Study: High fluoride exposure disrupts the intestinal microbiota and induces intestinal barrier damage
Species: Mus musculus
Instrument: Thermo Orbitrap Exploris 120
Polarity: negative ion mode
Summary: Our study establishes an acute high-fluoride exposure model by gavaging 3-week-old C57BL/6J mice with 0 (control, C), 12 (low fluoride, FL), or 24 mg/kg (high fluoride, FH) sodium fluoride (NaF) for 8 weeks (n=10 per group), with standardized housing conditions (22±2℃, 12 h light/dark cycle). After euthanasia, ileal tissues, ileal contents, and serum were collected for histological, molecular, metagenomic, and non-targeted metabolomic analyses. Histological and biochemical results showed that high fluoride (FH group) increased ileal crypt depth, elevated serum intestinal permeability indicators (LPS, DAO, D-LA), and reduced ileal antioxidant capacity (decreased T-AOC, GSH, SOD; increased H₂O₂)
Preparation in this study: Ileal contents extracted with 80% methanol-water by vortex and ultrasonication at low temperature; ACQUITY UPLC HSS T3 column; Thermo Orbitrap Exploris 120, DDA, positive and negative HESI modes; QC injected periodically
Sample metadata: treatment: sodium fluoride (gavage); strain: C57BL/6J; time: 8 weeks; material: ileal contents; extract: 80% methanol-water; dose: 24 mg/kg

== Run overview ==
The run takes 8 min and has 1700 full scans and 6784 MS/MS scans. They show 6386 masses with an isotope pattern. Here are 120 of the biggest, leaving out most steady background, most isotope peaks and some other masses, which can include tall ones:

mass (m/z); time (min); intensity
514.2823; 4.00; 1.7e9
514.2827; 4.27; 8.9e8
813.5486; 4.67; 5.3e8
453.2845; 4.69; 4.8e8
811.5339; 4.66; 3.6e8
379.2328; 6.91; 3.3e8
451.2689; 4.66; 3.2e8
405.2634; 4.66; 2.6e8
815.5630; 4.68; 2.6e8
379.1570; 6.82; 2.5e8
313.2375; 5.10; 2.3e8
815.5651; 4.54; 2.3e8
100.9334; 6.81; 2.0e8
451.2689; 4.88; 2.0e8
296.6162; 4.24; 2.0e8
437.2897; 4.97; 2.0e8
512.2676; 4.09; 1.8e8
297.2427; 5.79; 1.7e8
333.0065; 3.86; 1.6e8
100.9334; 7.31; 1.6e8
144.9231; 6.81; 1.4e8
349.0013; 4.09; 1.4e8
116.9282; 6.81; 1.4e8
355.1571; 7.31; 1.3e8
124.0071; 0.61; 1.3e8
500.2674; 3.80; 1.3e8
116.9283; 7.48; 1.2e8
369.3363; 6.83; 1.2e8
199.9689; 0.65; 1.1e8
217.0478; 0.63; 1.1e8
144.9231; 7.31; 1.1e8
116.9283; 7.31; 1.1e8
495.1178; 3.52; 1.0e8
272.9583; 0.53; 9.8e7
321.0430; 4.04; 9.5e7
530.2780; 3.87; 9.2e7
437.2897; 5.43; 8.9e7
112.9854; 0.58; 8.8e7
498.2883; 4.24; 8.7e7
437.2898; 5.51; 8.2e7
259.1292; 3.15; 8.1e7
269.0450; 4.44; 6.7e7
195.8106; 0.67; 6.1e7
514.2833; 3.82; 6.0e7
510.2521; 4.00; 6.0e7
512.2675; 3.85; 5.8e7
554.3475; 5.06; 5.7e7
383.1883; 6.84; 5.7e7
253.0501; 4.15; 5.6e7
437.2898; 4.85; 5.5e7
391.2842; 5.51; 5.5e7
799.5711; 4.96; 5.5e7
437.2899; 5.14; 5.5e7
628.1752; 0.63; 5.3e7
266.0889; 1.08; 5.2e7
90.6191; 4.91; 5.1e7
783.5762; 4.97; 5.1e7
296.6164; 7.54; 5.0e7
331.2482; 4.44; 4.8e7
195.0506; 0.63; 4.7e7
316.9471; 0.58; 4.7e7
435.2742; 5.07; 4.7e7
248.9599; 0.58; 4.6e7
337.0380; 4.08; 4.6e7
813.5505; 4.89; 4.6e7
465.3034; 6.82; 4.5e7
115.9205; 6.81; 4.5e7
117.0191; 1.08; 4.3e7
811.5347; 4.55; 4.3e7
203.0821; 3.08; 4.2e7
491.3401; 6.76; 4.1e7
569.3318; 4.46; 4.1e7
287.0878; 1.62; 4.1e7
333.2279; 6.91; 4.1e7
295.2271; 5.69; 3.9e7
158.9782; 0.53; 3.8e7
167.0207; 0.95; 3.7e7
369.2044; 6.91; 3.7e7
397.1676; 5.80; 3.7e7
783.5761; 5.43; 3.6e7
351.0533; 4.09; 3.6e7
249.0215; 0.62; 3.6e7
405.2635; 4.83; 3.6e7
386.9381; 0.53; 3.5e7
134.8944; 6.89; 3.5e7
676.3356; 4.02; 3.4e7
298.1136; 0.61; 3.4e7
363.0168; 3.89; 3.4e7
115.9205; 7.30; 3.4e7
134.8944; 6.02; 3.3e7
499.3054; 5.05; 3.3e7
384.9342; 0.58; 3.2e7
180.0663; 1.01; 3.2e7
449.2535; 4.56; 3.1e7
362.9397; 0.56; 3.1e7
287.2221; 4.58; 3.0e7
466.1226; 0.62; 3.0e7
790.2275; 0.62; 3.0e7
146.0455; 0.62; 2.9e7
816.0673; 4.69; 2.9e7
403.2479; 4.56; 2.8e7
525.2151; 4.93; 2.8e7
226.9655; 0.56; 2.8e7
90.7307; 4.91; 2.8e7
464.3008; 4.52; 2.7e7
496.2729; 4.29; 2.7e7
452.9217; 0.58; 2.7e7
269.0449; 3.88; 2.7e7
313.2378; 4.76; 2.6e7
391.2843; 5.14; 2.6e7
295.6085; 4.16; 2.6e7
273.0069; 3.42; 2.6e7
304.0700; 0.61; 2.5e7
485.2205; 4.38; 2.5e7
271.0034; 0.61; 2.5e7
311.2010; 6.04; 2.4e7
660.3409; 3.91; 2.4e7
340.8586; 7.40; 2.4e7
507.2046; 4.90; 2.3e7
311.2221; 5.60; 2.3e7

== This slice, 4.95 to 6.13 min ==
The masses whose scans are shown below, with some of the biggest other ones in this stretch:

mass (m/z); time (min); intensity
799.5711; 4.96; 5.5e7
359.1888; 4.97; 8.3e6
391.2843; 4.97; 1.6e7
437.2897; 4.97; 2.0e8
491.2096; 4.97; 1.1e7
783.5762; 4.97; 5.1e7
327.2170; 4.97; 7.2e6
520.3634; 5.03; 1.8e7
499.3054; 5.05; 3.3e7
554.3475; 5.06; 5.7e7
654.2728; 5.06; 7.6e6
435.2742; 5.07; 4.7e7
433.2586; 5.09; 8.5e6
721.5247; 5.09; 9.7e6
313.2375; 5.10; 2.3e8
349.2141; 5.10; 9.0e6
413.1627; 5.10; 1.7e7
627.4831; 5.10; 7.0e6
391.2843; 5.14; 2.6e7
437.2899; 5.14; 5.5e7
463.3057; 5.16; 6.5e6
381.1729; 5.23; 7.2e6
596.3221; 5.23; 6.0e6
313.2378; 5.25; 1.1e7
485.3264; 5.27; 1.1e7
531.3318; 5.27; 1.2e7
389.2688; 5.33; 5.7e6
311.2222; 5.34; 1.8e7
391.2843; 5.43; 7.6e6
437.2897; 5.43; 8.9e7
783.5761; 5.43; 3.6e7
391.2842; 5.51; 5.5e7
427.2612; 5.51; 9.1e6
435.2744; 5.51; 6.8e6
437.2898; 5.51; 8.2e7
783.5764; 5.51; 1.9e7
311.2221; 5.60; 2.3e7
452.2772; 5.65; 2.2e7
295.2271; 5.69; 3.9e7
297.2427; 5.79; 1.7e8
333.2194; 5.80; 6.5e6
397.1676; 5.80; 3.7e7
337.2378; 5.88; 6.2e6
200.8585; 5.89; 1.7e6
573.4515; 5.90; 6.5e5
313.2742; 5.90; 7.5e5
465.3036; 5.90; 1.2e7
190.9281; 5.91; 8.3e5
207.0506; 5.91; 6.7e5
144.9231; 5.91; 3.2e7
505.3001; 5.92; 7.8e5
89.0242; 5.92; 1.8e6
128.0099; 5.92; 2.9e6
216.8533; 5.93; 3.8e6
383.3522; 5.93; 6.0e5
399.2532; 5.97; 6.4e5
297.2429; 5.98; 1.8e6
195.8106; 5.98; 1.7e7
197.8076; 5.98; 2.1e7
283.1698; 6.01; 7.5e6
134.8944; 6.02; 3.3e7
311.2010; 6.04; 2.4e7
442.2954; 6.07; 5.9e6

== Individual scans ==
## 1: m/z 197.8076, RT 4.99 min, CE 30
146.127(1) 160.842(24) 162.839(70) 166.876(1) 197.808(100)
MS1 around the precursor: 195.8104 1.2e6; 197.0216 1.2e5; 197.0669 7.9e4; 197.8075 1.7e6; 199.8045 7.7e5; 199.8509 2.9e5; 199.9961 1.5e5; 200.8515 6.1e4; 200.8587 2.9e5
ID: Reads as inorganic or metal-containing ion.

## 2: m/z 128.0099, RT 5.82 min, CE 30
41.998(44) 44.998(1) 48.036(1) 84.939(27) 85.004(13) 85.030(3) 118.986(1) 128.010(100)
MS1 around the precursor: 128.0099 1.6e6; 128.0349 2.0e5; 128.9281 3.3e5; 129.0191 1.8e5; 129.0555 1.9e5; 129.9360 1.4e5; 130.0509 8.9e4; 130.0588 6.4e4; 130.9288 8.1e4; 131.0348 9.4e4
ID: Composition C3H2N3O3-; not identified further.
Assigned peaks: 41.998: CNO- (C2H2N2O2 lost) | 85.004: C2HN2O2- (HNCO lost) | 128.010: precursor

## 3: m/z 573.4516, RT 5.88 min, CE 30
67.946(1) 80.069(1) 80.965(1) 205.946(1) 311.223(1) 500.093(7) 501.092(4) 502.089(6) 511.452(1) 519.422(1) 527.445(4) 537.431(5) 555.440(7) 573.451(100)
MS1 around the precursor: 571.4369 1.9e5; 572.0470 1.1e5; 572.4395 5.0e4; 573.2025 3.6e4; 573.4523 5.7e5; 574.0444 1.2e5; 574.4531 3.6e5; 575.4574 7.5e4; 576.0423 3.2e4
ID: Losses from the precursor: H2O to 555.440, 2 H2O to 537.431, CH2O2 to 527.445.

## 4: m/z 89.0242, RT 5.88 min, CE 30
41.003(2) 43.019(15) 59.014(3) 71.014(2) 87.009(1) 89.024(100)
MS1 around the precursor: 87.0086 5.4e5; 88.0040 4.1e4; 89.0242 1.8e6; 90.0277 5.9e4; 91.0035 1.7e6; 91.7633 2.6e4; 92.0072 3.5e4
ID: Composition C3H5O3-; not identified further. Possibly formed in the source.
Assigned peaks: 41.003: C2HO- (CH4O2 lost) | 43.019: C2H3O- (CH2O2 lost) | 59.014: C2H3O2- (CH2O lost) | 71.014: C3H3O2- (H2O lost) | 89.024: precursor

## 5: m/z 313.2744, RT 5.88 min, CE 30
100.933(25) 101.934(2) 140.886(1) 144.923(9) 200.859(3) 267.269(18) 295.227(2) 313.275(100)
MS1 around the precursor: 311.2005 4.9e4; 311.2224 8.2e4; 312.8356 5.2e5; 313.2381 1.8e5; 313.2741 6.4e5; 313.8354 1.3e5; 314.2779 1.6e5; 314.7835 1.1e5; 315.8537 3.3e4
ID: Best ion formula, uncertain: C19H37O3-. The spectrum may be mixed.

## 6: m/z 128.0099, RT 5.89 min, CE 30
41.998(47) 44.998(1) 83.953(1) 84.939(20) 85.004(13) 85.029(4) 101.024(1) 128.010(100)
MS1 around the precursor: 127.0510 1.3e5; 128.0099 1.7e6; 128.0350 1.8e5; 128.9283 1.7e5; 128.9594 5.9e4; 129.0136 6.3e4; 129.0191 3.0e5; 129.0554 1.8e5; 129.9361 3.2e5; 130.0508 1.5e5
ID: Composition C3H2N3O3-; not identified further.
Assigned peaks: 41.998: CNO- (C2H2N2O2 lost) | 85.004: C2HN2O2- (HNCO lost) | 128.010: precursor

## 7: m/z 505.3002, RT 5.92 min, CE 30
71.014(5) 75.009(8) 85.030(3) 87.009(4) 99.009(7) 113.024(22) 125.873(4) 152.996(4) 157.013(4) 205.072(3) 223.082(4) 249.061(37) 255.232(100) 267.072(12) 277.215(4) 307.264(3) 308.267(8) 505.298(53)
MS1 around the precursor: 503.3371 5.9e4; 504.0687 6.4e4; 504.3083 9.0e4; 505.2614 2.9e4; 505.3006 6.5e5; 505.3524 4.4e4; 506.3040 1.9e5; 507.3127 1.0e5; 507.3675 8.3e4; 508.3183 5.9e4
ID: Composition C25H45O10-; not identified further.
Assigned peaks: 71.014: C3H3O2- | 75.009: C2H3O3- | 87.009: C3H3O3- | 99.009: C4H3O3- | 113.024: C5H5O3- | 157.013: C6H5O5- | 249.061: C9H13O8- | 255.232: C16H31O2- | 267.072: C9H15O9- | 505.298: precursor

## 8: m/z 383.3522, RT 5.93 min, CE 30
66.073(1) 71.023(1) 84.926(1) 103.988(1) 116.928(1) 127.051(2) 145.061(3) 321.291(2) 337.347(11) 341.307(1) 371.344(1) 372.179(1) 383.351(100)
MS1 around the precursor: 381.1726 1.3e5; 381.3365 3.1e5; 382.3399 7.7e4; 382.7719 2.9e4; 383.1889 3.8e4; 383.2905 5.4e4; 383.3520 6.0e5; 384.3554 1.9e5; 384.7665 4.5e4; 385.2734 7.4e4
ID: Composition C24H47O3-; not identified further. Likely class: Fatty Acyls.
Assigned peaks: 337.347: C23H45O- (CH2O2 lost) | 383.351: precursor

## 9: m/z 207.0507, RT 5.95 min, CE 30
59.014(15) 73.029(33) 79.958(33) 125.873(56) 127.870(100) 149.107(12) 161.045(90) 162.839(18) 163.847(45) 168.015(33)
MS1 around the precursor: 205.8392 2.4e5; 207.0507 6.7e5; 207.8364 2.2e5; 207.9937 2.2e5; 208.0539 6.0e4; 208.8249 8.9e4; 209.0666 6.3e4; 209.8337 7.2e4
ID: Composition C7H11O7-; not identified further. Much of the strong signal is not assigned to this ion.

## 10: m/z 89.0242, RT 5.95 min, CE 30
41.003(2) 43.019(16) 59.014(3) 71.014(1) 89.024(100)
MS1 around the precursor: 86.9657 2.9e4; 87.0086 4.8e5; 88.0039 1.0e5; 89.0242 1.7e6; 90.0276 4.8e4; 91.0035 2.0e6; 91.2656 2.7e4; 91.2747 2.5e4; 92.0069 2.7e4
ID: Composition C3H5O3-; not identified further. Possibly formed in the source.
Assigned peaks: 41.003: C2HO- (CH4O2 lost) | 43.019: C2H3O- (CH2O2 lost) | 59.014: C2H3O2- (CH2O lost) | 71.014: C3H3O2- (H2O lost) | 89.024: precursor

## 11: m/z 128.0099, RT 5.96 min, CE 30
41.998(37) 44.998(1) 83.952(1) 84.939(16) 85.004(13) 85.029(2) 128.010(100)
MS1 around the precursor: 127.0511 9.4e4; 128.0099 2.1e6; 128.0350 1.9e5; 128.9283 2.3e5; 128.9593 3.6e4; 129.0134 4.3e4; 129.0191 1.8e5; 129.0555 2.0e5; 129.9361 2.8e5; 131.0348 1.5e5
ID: Composition C3H2N3O3-; not identified further.
Assigned peaks: 41.998: CNO- (C2H2N2O2 lost) | 85.004: C2HN2O2- (HNCO lost) | 128.010: precursor

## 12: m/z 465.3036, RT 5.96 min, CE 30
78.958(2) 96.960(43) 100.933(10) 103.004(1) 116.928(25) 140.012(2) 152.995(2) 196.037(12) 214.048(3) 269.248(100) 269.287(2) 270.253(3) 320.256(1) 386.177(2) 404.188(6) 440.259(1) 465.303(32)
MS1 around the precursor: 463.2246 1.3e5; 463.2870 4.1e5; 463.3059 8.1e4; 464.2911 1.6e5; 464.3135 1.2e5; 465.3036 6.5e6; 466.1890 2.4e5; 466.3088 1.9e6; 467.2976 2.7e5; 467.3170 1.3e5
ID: Likely cholesterol sulfate, CC(C)CCCC(C)C1CCC2C3CC=C4CC(OS(=O)(=O)O)CCC4(C)C3CCC12C or a close isomer (C27H46O4S, [M-H]-). Likely class: Steroids and steroid derivatives.
Assigned peaks: 96.960: HO4S- | 269.248: C17H33O2- | 465.303: precursor
Candidates for C27H46O4S [M-H]-, with the chance of each: cholesterol sulfate, CC(C)CCCC(C)C1CCC2C3CC=C4CC(OS(=O)(=O)O)CCC4(C)C3CCC12C 0.34 | CC(CCC(C)(C)C)C1CCC2C3CC=C4CC(OS(=O)(=O)O)CCC4(C)C3CCC12C 0.04 | something else 0.62

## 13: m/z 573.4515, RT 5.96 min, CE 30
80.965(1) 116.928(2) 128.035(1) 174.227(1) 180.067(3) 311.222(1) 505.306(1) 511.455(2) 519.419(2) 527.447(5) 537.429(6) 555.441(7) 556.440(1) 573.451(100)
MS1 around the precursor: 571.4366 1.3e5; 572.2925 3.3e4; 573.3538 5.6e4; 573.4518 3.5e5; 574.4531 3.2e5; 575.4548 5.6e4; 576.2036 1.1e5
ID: Losses from the precursor: H2O to 555.441, 3 H2O to 519.419.

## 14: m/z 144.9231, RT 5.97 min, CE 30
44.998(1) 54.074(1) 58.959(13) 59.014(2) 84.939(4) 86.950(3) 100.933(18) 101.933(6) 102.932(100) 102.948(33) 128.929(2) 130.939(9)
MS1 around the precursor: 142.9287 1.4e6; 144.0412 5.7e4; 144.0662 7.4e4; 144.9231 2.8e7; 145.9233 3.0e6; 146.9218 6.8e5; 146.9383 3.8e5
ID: Reads as inorganic or metal-containing ion.

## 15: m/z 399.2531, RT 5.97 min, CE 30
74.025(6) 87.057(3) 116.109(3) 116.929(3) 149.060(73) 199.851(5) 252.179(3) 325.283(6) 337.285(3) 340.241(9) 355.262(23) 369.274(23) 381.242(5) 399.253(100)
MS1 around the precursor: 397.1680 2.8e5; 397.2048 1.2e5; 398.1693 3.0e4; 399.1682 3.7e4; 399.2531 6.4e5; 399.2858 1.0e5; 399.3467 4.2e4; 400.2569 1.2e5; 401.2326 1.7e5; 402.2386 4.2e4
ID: Losses from the precursor: CO2 to 355.262.

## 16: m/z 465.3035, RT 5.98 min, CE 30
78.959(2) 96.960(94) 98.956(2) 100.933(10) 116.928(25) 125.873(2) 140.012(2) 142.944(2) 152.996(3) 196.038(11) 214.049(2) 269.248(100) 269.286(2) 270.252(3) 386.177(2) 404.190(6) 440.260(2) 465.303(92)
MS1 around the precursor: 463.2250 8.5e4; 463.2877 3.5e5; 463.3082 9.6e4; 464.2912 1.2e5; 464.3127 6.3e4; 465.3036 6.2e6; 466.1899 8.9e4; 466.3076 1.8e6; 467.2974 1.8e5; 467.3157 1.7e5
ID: Likely cholesterol sulfate, CC(C)CCCC(C)C1CCC2C3CC=C4CC(OS(=O)(=O)O)CCC4(C)C3CCC12C or a close isomer (C27H46O4S, [M-H]-). Likely class: Steroids and steroid derivatives.
Assigned peaks: 96.960: HO4S- | 269.248: C17H33O2- | 465.303: precursor
Candidates for C27H46O4S [M-H]-, with the chance of each: cholesterol sulfate, CC(C)CCCC(C)C1CCC2C3CC=C4CC(OS(=O)(=O)O)CCC4(C)C3CCC12C 0.34 | CC(CCC(C)(C)C)C1CCC2C3CC=C4CC(OS(=O)(=O)O)CCC4(C)C3CCC12C 0.04 | something else 0.62

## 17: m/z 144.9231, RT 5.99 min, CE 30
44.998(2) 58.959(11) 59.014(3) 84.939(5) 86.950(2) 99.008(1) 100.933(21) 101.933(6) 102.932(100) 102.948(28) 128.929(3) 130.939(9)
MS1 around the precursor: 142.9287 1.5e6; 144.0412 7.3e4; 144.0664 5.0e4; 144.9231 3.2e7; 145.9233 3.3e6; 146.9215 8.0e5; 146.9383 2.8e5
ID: Reads as inorganic or metal-containing ion.

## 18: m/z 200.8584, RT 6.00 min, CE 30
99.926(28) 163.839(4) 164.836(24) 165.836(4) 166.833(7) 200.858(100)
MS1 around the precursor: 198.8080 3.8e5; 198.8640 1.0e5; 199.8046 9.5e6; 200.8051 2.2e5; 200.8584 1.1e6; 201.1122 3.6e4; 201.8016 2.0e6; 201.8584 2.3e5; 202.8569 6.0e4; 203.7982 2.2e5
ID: Reads as inorganic or metal-containing ion.

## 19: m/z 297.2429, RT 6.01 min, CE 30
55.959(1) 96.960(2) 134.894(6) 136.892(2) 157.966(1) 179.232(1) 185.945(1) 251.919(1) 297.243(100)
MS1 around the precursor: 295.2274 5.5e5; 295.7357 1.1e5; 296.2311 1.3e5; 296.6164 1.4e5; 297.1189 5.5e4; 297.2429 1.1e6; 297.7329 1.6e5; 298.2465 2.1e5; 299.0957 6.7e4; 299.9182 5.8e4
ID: Composition C18H33O3-; not identified further. Possibly formed in the source.

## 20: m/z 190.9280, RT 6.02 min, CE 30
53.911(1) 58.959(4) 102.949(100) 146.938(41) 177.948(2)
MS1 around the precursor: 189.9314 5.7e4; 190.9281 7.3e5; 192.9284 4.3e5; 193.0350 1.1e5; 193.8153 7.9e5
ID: Reads as inorganic or metal-containing ion.

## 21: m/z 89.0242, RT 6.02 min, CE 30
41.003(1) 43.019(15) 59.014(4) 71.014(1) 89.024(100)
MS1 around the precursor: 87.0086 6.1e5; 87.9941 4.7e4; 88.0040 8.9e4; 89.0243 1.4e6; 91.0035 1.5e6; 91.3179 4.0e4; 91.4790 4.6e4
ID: Composition C3H5O3-; not identified further. Possibly formed in the source.
Assigned peaks: 41.003: C2HO- (CH4O2 lost) | 43.019: C2H3O- (CH2O2 lost) | 59.014: C2H3O2- (CH2O lost) | 71.014: C3H3O2- (H2O lost) | 89.024: precursor

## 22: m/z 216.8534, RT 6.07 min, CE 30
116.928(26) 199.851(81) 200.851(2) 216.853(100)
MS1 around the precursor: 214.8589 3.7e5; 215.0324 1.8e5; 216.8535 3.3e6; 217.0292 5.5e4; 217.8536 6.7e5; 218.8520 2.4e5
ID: Reads as inorganic or metal-containing ion.

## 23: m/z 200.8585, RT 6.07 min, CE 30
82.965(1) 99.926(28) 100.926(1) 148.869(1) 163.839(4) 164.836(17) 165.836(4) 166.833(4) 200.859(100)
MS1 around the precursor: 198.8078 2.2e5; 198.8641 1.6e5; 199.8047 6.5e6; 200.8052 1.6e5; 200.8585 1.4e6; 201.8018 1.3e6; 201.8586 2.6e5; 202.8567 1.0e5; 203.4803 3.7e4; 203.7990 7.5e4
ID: Reads as inorganic or metal-containing ion.

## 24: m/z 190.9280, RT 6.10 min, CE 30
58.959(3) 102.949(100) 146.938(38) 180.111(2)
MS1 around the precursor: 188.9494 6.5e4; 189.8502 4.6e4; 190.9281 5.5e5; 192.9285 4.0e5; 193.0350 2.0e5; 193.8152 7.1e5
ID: Reads as inorganic or metal-containing ion.

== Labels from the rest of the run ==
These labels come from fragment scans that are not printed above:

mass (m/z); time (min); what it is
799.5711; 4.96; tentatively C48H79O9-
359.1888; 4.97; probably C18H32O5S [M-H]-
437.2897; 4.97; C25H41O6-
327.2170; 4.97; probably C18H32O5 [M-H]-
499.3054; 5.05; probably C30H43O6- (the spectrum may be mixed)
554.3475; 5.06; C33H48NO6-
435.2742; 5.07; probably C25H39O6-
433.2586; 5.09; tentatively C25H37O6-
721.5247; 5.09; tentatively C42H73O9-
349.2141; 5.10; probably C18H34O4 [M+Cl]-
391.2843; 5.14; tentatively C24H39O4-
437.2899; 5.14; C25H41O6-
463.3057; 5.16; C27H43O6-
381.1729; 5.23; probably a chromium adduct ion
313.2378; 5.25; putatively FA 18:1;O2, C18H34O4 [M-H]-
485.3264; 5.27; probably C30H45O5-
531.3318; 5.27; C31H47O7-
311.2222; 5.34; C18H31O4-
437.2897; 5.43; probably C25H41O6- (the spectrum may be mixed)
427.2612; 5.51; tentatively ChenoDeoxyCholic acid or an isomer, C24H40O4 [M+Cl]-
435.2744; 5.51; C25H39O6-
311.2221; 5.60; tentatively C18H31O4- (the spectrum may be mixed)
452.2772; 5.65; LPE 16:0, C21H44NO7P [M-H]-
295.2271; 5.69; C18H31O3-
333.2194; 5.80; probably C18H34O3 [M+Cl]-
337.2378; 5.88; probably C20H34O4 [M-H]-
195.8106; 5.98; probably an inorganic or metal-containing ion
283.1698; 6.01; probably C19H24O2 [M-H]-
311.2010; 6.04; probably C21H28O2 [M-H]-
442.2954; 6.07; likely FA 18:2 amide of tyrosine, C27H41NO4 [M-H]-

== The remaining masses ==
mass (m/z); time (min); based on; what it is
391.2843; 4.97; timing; probably [M-H]- of the molecule that gives 437.2897 (C24H40O4)
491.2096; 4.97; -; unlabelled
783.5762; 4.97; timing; probably [2M-H]- of the molecule that gives 437.2897 (C24H40O4)
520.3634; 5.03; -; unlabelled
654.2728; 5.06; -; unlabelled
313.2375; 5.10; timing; probably [M-H]- of the molecule that gives 349.2141 (C18H34O4)
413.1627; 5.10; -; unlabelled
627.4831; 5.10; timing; probably [2M-H]- of the molecule that gives 349.2141 (C18H34O4)
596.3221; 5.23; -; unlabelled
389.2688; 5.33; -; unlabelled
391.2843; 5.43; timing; probably [M-H]- of the molecule that gives 437.2897 (C24H40O4)
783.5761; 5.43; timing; probably [2M-H]- of the molecule that gives 437.2897 (C24H40O4)
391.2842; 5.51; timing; probably [M-H]- of the molecule that gives 427.2612 (tentatively ChenoDeoxyCholic acid or an isomer)
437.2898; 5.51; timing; probably [M+HCOO]- of the molecule that gives 427.2612 (tentatively ChenoDeoxyCholic acid or an isomer)
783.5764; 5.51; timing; probably [2M-H]- of the molecule that gives 427.2612 (tentatively ChenoDeoxyCholic acid or an isomer)
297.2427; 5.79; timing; probably [M-H]- of the molecule that gives 333.2194 (C18H34O3)
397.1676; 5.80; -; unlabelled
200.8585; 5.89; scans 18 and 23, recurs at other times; probably an inorganic or metal-containing ion (perhaps background, or a peak's tail)
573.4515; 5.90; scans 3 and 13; unlabelled
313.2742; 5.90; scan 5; tentatively C19H37O3- (the spectrum may be mixed)
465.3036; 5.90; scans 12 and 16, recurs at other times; likely cholesterol sulfate or an isomer, C27H46O4S [M-H]- (perhaps background, or a peak's tail)
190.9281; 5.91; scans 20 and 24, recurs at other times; probably an inorganic or metal-containing ion (perhaps background, or a peak's tail)
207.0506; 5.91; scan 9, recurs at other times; probably C7H11O7- (the spectrum may be mixed) (perhaps background, or a peak's tail)
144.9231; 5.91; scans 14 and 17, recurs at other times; probably an inorganic or metal-containing ion (perhaps background, or a peak's tail)
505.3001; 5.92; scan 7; C25H45O10-
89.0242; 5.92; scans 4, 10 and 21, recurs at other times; C3H5O3- (perhaps background, or a peak's tail)
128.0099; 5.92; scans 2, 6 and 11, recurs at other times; C3H2N3O3- (perhaps background, or a peak's tail)
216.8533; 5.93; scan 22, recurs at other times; probably an inorganic or metal-containing ion (perhaps background, or a peak's tail)
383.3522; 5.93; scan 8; C24H47O3-
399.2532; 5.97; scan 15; unlabelled
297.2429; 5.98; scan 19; probably C18H33O3-
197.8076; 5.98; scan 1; probably an inorganic or metal-containing ion
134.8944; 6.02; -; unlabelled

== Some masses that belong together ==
- At 4.97 min, 3 masses probably come from one molecule, C24H40O4: 437.2897 [M+HCOO]-, 391.2843 [M-H]- and 783.5762 [2M-H]-.
- At 5.10 min, 3 masses probably come from one molecule, C18H34O4: 349.2141 [M+Cl]-, 313.2375 [M-H]- and 627.4831 [2M-H]-.
- At 5.43 min, 3 masses probably come from one molecule, C24H40O4: 437.2897 [M+HCOO]-, 391.2843 [M-H]- and 783.5761 [2M-H]-.
- At 5.51 min, 4 masses probably come from one molecule, tentatively ChenoDeoxyCholic acid or an isomer (C24H40O4): 427.2612 [M+Cl]-, 391.2842 [M-H]-, 437.2898 [M+HCOO]- and 783.5764 [2M-H]-.
- At 5.80 min, 2 masses probably come from one molecule, C18H34O3: 333.2194 [M+Cl]- and 297.2427 [M-H]-.